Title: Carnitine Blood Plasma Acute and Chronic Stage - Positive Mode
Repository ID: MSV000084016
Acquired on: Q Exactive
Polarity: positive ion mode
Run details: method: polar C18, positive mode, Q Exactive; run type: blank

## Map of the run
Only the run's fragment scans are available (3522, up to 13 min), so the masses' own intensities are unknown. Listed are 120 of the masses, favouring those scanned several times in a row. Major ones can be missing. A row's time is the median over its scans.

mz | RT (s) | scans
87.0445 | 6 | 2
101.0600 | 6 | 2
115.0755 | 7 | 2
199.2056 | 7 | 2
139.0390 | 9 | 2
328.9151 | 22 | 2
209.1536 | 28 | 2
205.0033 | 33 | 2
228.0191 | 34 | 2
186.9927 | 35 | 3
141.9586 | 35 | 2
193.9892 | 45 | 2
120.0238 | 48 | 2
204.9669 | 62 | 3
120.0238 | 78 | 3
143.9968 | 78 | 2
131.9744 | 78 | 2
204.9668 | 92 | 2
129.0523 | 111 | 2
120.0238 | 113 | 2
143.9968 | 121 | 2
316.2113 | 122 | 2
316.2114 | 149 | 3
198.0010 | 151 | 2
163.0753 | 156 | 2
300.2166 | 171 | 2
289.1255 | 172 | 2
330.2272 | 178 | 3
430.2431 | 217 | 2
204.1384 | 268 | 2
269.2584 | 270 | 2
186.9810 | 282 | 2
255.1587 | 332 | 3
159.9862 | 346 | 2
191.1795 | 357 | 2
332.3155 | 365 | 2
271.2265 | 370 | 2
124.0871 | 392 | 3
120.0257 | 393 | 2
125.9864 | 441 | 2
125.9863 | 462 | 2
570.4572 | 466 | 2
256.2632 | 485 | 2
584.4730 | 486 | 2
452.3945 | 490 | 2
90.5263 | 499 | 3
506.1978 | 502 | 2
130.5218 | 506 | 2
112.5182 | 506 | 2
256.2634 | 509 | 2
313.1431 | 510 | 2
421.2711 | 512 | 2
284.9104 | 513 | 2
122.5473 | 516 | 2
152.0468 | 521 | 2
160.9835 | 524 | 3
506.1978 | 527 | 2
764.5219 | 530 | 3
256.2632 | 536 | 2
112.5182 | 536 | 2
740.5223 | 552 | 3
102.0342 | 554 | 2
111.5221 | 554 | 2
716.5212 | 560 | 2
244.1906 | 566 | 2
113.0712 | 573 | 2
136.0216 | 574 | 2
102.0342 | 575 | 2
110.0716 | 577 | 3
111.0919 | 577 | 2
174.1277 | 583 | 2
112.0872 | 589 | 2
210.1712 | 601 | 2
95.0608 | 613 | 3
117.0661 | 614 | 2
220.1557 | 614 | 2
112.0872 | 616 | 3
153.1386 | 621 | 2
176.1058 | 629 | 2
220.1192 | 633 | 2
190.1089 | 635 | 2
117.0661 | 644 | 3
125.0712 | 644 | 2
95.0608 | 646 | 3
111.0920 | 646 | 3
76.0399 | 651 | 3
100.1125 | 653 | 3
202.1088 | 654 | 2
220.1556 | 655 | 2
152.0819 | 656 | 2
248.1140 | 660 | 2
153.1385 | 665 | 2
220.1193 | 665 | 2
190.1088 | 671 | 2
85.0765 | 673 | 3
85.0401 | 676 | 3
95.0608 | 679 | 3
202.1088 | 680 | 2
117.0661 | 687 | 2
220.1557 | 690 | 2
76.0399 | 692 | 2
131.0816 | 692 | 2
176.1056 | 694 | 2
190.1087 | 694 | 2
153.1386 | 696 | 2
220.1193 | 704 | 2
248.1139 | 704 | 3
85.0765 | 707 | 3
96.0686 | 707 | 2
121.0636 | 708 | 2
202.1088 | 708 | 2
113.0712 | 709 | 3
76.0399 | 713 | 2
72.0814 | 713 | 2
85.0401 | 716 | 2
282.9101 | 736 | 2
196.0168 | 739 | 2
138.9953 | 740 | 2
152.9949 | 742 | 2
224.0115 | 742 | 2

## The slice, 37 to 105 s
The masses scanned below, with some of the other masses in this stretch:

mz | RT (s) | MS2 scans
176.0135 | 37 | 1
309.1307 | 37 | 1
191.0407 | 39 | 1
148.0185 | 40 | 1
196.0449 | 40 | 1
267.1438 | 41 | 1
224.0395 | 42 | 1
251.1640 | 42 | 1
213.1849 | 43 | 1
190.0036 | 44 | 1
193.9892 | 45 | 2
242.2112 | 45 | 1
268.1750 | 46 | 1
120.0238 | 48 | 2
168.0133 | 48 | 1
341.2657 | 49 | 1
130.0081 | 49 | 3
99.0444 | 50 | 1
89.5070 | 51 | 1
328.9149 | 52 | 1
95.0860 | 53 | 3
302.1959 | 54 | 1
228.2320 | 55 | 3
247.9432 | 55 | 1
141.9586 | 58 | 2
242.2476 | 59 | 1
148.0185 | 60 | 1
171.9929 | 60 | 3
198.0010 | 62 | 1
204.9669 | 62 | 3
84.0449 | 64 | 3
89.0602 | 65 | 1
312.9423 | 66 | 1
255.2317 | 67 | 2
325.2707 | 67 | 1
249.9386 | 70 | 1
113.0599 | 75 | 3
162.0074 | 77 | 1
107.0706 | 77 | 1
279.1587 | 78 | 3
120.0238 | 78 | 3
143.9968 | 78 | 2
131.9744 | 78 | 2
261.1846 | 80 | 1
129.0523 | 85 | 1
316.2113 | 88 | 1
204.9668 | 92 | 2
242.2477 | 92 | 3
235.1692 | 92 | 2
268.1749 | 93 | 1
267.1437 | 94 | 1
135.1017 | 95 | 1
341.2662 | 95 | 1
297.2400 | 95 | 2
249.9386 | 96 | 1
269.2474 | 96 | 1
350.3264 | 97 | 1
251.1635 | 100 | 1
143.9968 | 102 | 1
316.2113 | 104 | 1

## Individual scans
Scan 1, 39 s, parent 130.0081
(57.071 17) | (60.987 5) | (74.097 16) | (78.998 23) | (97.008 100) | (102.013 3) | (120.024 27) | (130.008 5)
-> Reads as aluminium adduct ion (AlC3H5NO3+).

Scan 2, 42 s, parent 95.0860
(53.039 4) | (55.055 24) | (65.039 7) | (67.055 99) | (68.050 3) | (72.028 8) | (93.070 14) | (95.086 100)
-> Composition C7H11+; not identified further.

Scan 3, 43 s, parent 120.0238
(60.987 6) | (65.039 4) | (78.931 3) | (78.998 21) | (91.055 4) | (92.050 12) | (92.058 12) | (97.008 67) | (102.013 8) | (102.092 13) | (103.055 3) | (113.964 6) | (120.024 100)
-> Neutral losses: H2O to 102.013.

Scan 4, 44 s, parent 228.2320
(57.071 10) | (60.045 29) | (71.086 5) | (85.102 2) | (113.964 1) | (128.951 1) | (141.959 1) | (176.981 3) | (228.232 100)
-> Peaks explained: 85.102 C6H13+, 71.086 C5H11+, 60.045 C2H6NO+, 57.071 C4H9+. Likely formula C14H29NO ([M+H]+, ion C14H30NO+).
Candidates for C14H29NO [M+H]+, with the chance of each:
- N-dodecylacetamide, CCCCCCCCCCCCNC(C)=O 0.48
- something else 0.52

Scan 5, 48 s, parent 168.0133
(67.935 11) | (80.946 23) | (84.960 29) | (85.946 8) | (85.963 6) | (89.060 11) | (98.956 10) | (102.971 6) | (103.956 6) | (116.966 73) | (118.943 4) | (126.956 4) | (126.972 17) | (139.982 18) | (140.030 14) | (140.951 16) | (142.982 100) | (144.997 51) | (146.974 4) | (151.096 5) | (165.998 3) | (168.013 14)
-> Likely inorganic or metal-containing ion.

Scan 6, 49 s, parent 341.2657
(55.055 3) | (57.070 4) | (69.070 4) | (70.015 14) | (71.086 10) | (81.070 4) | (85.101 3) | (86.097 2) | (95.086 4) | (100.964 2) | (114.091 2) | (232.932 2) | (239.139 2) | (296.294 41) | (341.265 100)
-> Low-mass fragments fit 95.086 C7H11+, 81.070 C6H9+, 71.086 C5H11+, 69.070 C5H9+, 57.070 C4H9+.

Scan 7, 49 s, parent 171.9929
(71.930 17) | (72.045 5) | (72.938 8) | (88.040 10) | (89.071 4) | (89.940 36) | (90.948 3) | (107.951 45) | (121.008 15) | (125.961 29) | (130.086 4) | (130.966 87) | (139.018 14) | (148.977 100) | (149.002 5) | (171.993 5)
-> Likely inorganic or metal-containing ion.

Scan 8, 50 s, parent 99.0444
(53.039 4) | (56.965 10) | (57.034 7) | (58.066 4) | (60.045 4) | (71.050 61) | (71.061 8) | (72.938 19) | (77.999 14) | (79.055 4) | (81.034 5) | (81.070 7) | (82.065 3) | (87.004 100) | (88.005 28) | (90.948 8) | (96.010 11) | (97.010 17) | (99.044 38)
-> Neutral losses: CO to 71.050. Tentative composition C5H7O2+.

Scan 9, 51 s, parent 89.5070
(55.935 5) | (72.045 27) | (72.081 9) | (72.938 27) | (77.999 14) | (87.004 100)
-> No annotation.

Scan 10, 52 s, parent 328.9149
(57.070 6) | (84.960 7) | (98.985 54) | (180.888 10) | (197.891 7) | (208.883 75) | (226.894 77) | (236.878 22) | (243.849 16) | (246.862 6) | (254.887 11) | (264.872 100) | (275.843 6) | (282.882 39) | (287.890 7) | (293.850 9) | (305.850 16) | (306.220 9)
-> Likely inorganic or metal-containing ion.

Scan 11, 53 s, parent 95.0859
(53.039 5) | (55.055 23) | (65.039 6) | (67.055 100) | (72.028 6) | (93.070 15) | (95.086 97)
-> Composition C7H11+; not identified further.
Candidates for C7H12O [M+H-H2O]+, with the chance of each:
- 2E,4Z-Heptadien-1-ol, CCC=CC=CCO 0.13
- something else 0.87

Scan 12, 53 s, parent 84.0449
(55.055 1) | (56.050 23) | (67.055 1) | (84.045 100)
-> Neutral losses: CO to 56.050. Likely formula C4H5NO ([M+H]+, ion C4H6NO+).

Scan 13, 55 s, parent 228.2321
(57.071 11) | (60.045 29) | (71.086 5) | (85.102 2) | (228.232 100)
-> Likely formula C14H29NO ([M+H]+, ion C14H30NO+).
Candidates for C14H29NO [M+H]+, with the chance of each:
- N-dodecylacetamide, CCCCCCCCCCCCNC(C)=O 0.48
- something else 0.52

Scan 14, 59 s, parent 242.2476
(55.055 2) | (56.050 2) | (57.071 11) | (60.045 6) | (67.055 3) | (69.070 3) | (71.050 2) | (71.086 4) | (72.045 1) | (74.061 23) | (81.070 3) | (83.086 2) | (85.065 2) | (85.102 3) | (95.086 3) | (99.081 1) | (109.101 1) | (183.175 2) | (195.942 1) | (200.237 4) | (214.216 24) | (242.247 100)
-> Peaks explained: 214.216 C13H28NO+, 74.061 C3H8NO+. Likely formula C15H31NO ([M+H]+, ion C15H32NO+).

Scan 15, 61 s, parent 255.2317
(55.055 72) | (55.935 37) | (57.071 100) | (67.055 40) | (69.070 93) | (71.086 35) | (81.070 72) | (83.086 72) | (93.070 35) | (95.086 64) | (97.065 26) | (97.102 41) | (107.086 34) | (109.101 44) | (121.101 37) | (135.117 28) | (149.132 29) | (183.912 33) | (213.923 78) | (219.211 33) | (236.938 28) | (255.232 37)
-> Composition C16H31O2+; not identified further.

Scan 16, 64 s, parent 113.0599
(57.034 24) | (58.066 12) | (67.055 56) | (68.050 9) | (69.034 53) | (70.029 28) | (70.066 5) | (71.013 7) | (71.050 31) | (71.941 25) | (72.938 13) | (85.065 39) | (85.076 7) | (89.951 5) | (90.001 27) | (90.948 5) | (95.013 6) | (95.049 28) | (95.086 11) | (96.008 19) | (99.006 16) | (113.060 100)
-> Composition C6H9O2+; not identified further.

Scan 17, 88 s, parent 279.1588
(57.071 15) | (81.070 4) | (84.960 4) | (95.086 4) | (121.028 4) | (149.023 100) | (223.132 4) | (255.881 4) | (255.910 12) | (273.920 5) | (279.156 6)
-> Likely formula C16H22O4 ([M+H]+, ion C16H23O4+). Likely class: Benzene and substituted derivatives.

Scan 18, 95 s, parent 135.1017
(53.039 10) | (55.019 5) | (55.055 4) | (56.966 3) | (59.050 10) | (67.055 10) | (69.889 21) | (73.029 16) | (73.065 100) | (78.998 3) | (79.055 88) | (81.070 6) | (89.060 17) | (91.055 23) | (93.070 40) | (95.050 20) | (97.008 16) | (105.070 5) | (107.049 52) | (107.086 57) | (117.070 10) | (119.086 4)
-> Neutral losses: C2H6O to 89.060. [M+H]+ of C6H14O3, probably 2-(2-Ethoxyethoxy)ethanol, CCOCCOCCO.

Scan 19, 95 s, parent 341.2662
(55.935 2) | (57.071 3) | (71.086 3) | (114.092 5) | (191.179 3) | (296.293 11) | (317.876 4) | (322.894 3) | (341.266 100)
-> Low-mass fragments fit 114.092 C6H12NO+, 57.071 C4H9+.

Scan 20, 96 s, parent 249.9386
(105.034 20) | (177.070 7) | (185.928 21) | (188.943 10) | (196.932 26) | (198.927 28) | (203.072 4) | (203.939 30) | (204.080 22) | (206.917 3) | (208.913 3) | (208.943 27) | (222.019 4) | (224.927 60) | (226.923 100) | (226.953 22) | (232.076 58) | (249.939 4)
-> Likely inorganic or metal-containing ion.

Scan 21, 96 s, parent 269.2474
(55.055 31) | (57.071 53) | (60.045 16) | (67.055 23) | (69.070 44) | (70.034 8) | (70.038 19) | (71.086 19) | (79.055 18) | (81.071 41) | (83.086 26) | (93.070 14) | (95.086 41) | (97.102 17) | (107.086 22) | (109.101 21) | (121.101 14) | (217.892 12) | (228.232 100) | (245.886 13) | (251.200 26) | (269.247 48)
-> Composition C17H33O2+; not identified further.

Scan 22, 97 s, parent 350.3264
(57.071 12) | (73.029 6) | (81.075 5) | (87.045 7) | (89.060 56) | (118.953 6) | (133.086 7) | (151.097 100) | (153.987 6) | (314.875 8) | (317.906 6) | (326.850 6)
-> [M+NH4]+ of C19H40O4; a weak lead is 2-[2-(2-tridecoxyethoxy)ethoxy]ethanol, CCCCCCCCCCCCCOCCOCCOCCO or something close to it. Likely class: Organooxygen compounds.
Candidates for C19H40O4 [M+NH4]+, with the chance of each:
- 2-[2-(2-tridecoxyethoxy)ethoxy]ethanol, CCCCCCCCCCCCCOCCOCCOCCO 0.30
- 2-[2-(2-tridecan-2-yloxyethoxy)ethoxy]ethanol, CCCCCCCCCCCC(C)OCCOCCOCCO 0.09
- something else 0.61

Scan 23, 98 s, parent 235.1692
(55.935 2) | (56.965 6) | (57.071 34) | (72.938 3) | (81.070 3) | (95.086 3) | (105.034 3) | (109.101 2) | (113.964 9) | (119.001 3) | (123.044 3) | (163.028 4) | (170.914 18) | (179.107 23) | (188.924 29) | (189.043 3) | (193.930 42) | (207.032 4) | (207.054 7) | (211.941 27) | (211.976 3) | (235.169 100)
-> Neutral losses: C4H8 to 179.107. Likely formula C15H22O2 ([M+H]+, ion C15H23O2+).

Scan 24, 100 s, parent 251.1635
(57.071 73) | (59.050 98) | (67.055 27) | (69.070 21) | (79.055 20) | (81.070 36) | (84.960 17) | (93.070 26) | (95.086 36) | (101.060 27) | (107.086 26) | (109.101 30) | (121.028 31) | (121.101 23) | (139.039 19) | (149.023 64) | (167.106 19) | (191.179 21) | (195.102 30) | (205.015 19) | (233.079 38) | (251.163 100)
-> Neutral losses: C4H8 to 195.102. Low-mass fragments fit 109.101 C8H13+, 95.086 C7H11+, 81.070 C6H9+, 59.050 C3H7O+, 57.071 C4H9+.

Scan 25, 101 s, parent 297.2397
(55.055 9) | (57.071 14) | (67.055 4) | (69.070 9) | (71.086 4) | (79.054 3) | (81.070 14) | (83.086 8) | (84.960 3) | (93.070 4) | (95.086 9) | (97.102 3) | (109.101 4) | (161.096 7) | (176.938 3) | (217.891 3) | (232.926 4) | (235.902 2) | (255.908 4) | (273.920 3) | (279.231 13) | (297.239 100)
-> Low-mass fragments fit 95.086 C7H11+, 81.070 C6H9+, 69.070 C5H9+, 57.071 C4H9+, 55.055 C4H7+. Tentative formulas, best first: C16H34NaO3+, score 0.28.

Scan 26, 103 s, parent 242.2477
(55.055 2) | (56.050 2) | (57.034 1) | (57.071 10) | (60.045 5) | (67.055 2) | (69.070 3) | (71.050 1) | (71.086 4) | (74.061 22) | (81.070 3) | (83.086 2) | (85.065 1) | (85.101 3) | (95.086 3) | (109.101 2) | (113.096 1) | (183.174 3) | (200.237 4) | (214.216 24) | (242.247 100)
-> Fragments: 214.216 C13H28NO+, 74.061 C3H8NO+, 57.071 C4H9+. Likely formula C15H31NO ([M+H]+, ion C15H32NO+).

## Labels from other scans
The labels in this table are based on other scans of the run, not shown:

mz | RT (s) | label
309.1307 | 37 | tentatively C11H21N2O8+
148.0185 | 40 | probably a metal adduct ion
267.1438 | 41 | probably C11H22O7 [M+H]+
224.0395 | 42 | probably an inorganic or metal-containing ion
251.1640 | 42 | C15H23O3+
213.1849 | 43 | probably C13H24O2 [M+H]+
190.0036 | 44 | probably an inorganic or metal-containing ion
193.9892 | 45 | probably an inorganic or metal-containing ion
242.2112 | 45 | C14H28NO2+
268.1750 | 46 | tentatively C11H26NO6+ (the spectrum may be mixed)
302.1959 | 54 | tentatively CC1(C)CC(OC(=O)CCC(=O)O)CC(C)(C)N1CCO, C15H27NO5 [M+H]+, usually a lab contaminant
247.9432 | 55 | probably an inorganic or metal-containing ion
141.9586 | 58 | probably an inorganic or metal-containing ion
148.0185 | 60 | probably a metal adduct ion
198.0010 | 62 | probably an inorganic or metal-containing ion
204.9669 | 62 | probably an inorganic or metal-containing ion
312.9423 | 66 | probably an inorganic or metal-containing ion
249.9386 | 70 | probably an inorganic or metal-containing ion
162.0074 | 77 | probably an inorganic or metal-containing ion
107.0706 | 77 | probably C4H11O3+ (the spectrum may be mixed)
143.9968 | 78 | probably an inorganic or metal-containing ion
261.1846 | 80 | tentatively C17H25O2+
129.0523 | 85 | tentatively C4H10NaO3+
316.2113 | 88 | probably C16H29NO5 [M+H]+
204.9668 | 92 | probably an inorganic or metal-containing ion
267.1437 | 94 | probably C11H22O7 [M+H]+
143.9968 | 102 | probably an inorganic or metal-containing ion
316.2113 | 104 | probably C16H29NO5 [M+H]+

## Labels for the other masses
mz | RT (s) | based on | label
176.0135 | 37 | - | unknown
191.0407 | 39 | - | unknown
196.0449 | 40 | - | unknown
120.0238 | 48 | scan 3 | unknown
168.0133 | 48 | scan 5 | probably an inorganic or metal-containing ion
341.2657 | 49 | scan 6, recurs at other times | unknown (perhaps background, or a peak's tail)
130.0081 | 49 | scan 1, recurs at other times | probably an aluminium adduct ion (perhaps background, or a peak's tail)
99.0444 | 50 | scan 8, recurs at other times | tentatively C5H7O2+ (perhaps background, or a peak's tail)
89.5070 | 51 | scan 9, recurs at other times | unknown (perhaps background, or a peak's tail)
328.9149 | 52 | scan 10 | probably an inorganic or metal-containing ion
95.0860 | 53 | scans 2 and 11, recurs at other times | C7H11+ (perhaps background, or a peak's tail)
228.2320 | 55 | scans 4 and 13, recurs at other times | probably C14H29NO [M+H]+ (perhaps background, or a peak's tail)
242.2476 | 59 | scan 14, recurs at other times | probably C15H31NO [M+H]+ (perhaps background, or a peak's tail)
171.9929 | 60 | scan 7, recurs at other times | probably an inorganic or metal-containing ion (perhaps background, or a peak's tail)
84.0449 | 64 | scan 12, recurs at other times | probably C4H5NO [M+H]+ (perhaps background, or a peak's tail)
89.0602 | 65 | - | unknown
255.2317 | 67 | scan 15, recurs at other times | C16H31O2+ (perhaps background, or a peak's tail)
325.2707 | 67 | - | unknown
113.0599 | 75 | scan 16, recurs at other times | C6H9O2+ (perhaps background, or a peak's tail)
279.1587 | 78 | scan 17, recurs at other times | probably C16H22O4 [M+H]+ (perhaps background, or a peak's tail)
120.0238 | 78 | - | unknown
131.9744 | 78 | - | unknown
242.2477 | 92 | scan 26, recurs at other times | probably C15H31NO [M+H]+ (perhaps background, or a peak's tail)
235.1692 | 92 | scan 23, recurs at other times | probably C15H22O2 [M+H]+ (perhaps background, or a peak's tail)
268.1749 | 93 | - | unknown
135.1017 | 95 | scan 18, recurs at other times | likely 2-(2-Ethoxyethoxy)ethanol, C6H14O3 [M+H]+, usually a lab contaminant (perhaps background, or a peak's tail)
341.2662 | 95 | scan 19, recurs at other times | unknown (perhaps background, or a peak's tail)
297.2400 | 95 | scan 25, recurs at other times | unknown (perhaps background, or a peak's tail)
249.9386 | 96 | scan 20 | probably an inorganic or metal-containing ion
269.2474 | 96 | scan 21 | C17H33O2+
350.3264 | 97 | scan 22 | tentatively 2-[2-(2-tridecoxyethoxy)ethoxy]ethanol or an isomer, C19H40O4 [M+NH4]+, usually a lab contaminant
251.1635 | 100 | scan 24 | unknown